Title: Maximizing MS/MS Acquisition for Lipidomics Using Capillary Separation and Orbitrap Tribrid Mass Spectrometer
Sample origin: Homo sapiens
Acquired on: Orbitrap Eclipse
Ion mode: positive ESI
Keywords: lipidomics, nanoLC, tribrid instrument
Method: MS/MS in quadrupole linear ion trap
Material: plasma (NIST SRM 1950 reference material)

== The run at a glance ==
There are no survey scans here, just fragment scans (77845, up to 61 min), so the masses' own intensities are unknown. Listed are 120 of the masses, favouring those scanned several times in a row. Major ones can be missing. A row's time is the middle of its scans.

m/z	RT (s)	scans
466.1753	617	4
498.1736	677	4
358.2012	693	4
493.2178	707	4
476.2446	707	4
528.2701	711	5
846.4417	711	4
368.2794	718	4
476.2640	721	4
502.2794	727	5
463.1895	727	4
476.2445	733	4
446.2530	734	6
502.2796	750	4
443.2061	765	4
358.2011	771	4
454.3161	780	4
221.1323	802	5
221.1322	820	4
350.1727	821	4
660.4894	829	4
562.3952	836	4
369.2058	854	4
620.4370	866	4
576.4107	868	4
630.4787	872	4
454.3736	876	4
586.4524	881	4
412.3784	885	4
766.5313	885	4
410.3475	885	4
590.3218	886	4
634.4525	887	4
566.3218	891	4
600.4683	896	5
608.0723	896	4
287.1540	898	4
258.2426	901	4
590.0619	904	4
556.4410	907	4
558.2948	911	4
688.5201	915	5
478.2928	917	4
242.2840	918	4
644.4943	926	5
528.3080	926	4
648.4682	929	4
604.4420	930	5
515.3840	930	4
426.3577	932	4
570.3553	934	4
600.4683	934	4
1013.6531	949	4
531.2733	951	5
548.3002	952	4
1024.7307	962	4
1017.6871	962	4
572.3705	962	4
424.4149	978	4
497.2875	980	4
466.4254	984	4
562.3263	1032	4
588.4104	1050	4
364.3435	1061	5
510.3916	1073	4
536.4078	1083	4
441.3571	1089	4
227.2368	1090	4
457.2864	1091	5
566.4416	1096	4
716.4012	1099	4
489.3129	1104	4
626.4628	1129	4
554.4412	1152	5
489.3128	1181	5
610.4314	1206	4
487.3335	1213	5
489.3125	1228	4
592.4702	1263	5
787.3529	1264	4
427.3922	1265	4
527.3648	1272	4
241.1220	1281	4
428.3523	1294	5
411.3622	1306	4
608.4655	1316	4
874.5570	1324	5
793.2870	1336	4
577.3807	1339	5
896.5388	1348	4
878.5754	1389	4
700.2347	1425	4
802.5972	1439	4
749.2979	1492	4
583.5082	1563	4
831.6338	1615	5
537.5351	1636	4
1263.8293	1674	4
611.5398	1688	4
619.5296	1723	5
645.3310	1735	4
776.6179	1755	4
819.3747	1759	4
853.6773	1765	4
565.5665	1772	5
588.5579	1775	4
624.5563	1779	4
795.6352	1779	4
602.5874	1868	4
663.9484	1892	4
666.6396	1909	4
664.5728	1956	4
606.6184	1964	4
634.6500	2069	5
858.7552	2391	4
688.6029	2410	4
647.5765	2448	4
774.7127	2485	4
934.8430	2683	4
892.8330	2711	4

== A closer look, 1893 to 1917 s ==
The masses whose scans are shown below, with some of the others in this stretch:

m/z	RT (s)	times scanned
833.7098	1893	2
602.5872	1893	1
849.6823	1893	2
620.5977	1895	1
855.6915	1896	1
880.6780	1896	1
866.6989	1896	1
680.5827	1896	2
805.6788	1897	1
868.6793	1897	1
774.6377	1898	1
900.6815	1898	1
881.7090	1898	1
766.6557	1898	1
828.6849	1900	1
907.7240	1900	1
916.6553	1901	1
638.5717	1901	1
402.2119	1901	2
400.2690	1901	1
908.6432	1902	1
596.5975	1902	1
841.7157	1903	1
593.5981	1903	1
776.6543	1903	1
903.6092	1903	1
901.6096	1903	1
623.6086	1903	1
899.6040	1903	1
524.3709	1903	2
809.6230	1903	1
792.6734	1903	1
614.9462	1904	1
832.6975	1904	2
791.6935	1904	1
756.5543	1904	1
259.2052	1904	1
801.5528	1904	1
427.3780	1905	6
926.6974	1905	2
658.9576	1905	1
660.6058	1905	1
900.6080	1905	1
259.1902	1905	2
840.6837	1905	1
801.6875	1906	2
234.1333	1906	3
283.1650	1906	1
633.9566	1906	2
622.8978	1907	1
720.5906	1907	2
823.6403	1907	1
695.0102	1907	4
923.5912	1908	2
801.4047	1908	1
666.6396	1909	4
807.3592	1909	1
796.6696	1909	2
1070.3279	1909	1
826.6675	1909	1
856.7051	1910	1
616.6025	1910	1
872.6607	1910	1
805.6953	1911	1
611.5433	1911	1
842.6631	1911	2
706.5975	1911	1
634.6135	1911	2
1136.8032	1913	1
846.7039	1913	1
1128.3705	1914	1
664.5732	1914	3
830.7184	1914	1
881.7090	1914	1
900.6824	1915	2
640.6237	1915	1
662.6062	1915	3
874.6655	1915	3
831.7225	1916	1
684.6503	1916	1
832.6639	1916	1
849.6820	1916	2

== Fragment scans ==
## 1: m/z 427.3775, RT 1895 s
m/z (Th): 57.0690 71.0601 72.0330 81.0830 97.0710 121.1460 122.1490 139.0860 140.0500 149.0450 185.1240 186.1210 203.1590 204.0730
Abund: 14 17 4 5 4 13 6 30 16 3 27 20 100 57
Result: The ion is C26H51O4+. A better scan would help confirm this. Much of the strong signal is not assigned to this ion.

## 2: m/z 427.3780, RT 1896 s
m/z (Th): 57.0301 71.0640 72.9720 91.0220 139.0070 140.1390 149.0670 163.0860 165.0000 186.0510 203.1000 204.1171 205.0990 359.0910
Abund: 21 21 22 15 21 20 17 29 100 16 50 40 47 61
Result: The ion is C26H51O4+. A better scan would help confirm this. Much of the strong signal is not assigned to this ion.

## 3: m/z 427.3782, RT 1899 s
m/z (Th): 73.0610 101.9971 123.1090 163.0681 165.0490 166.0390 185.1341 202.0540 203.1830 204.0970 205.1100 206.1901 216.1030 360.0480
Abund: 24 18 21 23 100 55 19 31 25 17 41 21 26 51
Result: The ion is C26H51O4+. A better scan would help confirm this. Much of the strong signal is not assigned to this ion.

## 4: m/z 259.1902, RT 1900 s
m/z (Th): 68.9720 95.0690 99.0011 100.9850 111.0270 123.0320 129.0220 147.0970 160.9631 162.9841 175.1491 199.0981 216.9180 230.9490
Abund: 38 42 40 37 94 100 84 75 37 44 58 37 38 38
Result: No confident formula. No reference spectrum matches.

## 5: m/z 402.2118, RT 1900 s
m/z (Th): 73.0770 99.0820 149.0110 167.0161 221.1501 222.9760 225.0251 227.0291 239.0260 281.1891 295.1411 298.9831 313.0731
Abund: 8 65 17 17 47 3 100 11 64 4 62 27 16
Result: Likely siloxane background ion. A better scan would help confirm this. Estimated probability 0.93.

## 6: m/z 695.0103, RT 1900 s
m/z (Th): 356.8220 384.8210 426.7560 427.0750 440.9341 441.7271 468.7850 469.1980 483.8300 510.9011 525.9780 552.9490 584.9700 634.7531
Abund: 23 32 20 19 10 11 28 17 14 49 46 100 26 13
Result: Likely inorganic or metal-containing ion. Estimated probability 0.65.

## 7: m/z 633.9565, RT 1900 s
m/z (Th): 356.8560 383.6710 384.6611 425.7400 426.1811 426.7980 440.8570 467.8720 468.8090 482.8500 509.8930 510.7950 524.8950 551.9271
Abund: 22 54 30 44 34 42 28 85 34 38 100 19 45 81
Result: Likely inorganic or metal-containing ion. Estimated probability 0.65.

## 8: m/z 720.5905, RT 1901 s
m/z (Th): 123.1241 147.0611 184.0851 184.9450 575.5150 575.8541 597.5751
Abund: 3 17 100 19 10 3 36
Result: Tentative composition C40H83NO7P+. Estimated probability 0.73.
Fragment ions: 575.5150: C34H72O4P+

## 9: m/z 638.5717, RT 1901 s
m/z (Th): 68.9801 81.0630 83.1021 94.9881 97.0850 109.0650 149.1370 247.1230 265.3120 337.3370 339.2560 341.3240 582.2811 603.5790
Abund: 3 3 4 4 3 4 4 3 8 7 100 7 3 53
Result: Tentative composition C39H76NO5+.

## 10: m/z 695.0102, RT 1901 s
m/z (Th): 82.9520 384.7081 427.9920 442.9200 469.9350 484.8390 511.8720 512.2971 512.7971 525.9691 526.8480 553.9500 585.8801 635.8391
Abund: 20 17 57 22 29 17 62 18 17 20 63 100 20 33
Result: Likely inorganic or metal-containing ion. Estimated probability 0.65.

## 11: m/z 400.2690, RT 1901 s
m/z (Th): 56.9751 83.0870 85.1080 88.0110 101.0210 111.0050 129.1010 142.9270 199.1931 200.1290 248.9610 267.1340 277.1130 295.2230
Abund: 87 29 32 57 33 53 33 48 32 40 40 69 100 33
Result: Tentative composition C21H38NO6+. Much of the strong signal is not assigned to this ion.

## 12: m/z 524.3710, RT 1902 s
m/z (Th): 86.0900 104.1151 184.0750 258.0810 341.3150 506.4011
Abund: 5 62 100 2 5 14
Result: The ion is C26H55NO7P+. A better scan would help confirm this. Estimated probability 0.95.
Fragment ions: 184.0750: C12H10NO+

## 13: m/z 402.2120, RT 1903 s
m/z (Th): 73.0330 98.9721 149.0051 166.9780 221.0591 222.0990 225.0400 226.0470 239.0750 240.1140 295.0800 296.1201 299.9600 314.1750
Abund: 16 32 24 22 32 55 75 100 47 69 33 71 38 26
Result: Tentative composition C19H32NO8+. Much of the strong signal is not assigned to this ion.

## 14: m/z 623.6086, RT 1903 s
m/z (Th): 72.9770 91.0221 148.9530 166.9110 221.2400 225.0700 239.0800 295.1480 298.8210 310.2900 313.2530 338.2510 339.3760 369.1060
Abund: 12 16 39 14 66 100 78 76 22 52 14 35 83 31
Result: Tentative composition C39H79N2O3+.

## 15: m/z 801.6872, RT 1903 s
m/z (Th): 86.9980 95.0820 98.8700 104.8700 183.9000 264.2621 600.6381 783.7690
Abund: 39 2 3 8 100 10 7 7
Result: Tentative composition C46H94N2O6P+. This ion alone may not settle the call. Much of the strong signal is not assigned to this ion.

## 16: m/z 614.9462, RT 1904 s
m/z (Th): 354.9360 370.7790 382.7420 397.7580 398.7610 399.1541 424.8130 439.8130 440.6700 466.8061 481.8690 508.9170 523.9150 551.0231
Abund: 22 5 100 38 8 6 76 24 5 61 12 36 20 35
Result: Likely inorganic or metal-containing ion. Estimated probability 0.65.

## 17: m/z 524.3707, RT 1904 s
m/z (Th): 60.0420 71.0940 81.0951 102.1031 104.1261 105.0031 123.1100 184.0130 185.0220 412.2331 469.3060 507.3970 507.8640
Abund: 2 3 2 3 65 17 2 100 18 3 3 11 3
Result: Tentative composition C26H55NO7P+.

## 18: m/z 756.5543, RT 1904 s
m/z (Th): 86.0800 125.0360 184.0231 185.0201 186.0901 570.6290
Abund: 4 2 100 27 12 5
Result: Ion C42H79NO8P+, likely [M+H]+ of C42H78NO8P; structure open. Estimated probability 0.75.
Fragment ions: 186.0901: C12H12NO+ | 185.0201: C4H10O6P+ | 184.0231: C7H6NO5+

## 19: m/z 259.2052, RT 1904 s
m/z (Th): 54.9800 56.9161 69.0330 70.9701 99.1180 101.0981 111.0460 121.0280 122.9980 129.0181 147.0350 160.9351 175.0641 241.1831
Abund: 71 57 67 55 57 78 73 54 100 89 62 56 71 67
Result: No confident formula. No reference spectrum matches.

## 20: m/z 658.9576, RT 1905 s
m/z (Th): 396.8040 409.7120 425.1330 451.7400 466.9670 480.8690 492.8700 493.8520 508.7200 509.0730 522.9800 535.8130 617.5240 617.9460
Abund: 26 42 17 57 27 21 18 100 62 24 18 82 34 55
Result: Likely inorganic or metal-containing ion. Estimated probability 0.65.

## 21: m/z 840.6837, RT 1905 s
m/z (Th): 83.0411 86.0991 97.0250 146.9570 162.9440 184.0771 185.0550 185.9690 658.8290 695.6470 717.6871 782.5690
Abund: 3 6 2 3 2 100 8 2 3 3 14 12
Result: Tentative composition C49H95NO7P+.

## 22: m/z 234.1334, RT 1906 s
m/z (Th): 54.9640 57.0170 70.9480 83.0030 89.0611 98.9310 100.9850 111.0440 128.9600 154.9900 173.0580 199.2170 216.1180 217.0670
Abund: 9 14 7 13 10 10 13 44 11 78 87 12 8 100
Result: Tentative composition C10H20NO5+. Much of the strong signal is not assigned to this ion.

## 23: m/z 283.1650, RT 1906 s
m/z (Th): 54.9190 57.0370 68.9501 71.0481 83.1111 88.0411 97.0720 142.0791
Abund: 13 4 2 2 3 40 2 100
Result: Tentative composition C14H23N2O4+. A better scan would help confirm this.

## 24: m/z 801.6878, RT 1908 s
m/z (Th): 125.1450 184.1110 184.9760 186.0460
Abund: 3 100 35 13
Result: Tentatively the lipid SM 41:1;O2 (C46H93N2O6P, [M+H]+). This ion alone may not settle the call. Estimated probability 0.68.
Fragment ions: 184.1110: C13H14N+

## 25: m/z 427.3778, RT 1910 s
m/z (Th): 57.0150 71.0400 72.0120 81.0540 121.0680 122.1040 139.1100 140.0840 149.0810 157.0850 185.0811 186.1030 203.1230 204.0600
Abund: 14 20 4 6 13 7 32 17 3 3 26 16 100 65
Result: The ion is C26H51O4+. A better scan would help confirm this. Much of the strong signal is not assigned to this ion.

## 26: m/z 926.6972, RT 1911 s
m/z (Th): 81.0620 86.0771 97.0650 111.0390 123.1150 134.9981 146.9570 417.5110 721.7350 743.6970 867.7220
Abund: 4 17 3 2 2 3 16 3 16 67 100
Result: Tentative composition C54H98NNaO7P+. This ion alone may not settle the call.

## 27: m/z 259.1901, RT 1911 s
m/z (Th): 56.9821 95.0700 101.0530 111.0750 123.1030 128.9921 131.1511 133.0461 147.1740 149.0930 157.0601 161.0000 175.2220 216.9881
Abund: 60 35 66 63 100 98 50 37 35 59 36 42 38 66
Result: No confident formula. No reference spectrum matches.

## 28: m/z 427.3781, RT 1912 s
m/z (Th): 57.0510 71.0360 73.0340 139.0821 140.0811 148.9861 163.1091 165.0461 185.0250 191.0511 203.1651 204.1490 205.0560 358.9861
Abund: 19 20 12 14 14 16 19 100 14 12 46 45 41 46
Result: The ion is C26H51O4+. A better scan would help confirm this. Much of the strong signal is not assigned to this ion.

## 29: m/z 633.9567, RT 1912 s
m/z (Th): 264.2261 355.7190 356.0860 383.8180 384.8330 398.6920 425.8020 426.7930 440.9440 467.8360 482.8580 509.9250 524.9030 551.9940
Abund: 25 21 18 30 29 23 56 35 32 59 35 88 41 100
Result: Likely inorganic or metal-containing ion. Estimated probability 0.65.

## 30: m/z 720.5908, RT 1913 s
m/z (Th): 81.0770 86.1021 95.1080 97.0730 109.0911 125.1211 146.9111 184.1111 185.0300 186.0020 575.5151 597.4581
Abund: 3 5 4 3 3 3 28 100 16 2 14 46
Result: Tentative composition C40H83NO7P+. Estimated probability 0.83.
Fragment ions: 575.5151: C34H72O4P+ | 184.1111: C13H14N+

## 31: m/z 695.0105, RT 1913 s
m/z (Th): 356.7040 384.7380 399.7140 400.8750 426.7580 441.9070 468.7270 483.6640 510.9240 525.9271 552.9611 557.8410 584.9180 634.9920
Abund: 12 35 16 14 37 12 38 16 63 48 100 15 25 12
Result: Likely inorganic or metal-containing ion. Estimated probability 0.65.

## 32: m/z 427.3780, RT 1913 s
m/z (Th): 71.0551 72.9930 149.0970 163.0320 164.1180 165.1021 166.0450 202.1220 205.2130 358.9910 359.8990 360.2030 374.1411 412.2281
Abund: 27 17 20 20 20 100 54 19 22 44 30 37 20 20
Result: Tentative composition C26H51O4+. A better scan would help confirm this. Much of the strong signal is not assigned to this ion.

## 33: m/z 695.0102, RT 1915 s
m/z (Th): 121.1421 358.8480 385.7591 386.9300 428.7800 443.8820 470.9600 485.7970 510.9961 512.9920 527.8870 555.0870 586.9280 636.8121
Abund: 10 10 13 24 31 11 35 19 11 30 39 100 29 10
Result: Likely inorganic or metal-containing ion. Estimated probability 0.65.

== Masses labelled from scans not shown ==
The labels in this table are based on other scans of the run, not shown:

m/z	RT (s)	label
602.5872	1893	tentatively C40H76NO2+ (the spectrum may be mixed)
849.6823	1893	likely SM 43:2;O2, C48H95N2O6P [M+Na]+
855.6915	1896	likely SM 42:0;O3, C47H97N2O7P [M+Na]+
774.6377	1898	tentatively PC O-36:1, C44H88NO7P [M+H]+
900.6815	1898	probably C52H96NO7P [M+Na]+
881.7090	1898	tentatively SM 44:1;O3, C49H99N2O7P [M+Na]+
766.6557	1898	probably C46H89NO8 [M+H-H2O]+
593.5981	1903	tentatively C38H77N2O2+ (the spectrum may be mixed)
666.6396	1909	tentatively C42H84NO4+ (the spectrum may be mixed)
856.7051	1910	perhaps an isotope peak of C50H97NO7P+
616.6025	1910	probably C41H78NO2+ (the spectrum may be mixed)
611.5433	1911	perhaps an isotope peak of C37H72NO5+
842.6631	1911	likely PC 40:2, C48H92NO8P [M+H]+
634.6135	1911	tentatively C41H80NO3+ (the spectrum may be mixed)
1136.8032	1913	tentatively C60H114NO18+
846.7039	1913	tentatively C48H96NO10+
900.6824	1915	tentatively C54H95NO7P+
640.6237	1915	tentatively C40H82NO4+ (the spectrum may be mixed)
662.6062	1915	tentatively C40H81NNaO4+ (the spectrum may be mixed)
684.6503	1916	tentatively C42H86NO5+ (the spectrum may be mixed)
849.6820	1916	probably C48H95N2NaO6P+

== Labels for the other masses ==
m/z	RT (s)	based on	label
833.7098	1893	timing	probably [M+H]+ of the molecule that gives 855.6915 (likely SM 42:0;O3)
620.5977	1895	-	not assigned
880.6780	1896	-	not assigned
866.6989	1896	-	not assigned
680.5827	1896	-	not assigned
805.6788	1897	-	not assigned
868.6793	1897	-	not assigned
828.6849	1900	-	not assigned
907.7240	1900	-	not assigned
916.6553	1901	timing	probably [M+K]+ of the molecule that gives 900.6815 (C52H96NO7P)
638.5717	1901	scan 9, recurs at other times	tentatively C39H76NO5+ (perhaps background, or a peak's tail)
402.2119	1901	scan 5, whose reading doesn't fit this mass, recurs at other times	not assigned (perhaps background, or a peak's tail)
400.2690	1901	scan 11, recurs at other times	tentatively C21H38NO6+ (the spectrum may be mixed) (perhaps background, or a peak's tail)
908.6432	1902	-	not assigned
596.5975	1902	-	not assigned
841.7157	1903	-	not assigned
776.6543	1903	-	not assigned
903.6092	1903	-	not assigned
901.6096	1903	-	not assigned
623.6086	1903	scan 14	tentatively C39H79N2O3+
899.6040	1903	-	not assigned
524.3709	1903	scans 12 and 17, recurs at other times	probably C26H55NO7P+ (perhaps background, or a peak's tail)
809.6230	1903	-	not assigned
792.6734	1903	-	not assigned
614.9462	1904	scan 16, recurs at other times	probably an inorganic or metal-containing ion (perhaps background, or a peak's tail)
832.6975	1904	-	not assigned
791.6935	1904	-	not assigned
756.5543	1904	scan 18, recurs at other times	probably C42H78NO8P [M+H]+ (perhaps background, or a peak's tail)
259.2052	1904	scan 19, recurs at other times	not assigned (perhaps background, or a peak's tail)
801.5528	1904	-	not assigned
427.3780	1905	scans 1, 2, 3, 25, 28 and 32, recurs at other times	probably C26H51O4+ (the spectrum may be mixed) (perhaps background, or a peak's tail)
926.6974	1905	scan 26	tentatively C54H98NNaO7P+
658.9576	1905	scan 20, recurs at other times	probably an inorganic or metal-containing ion (perhaps background, or a peak's tail)
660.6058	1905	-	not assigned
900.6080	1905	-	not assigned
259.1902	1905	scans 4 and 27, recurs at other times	not assigned (perhaps background, or a peak's tail)
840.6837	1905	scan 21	tentatively C49H95NO7P+
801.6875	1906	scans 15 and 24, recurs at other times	tentatively SM 41:1;O2, C46H93N2O6P [M+H]+ (perhaps background, or a peak's tail)
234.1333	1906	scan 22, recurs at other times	tentatively C10H20NO5+ (the spectrum may be mixed) (perhaps background, or a peak's tail)
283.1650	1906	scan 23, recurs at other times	tentatively C14H23N2O4+ (perhaps background, or a peak's tail)
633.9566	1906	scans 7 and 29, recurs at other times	probably an inorganic or metal-containing ion (perhaps background, or a peak's tail)
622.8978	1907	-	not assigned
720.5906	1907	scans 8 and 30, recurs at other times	tentatively C40H83NO7P+ (perhaps background, or a peak's tail)
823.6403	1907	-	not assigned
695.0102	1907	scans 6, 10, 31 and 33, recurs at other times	probably an inorganic or metal-containing ion (perhaps background, or a peak's tail)
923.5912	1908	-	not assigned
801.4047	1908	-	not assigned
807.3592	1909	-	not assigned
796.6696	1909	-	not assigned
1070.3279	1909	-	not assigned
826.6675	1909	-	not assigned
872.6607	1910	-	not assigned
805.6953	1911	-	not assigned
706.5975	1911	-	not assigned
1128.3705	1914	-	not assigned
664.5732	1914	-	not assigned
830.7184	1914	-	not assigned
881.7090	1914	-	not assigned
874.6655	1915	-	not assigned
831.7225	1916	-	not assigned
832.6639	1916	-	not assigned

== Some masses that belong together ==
- At 1896 s, 2 masses probably come from one molecule, likely SM 42:0;O3 (C47H97N2O7P): 855.6915 [M+Na]+ and 833.7098 [M+H]+.
- At 1898 s, 2 masses probably come from one molecule, C52H96NO7P: 900.6815 [M+Na]+ and 916.6553 [M+K]+.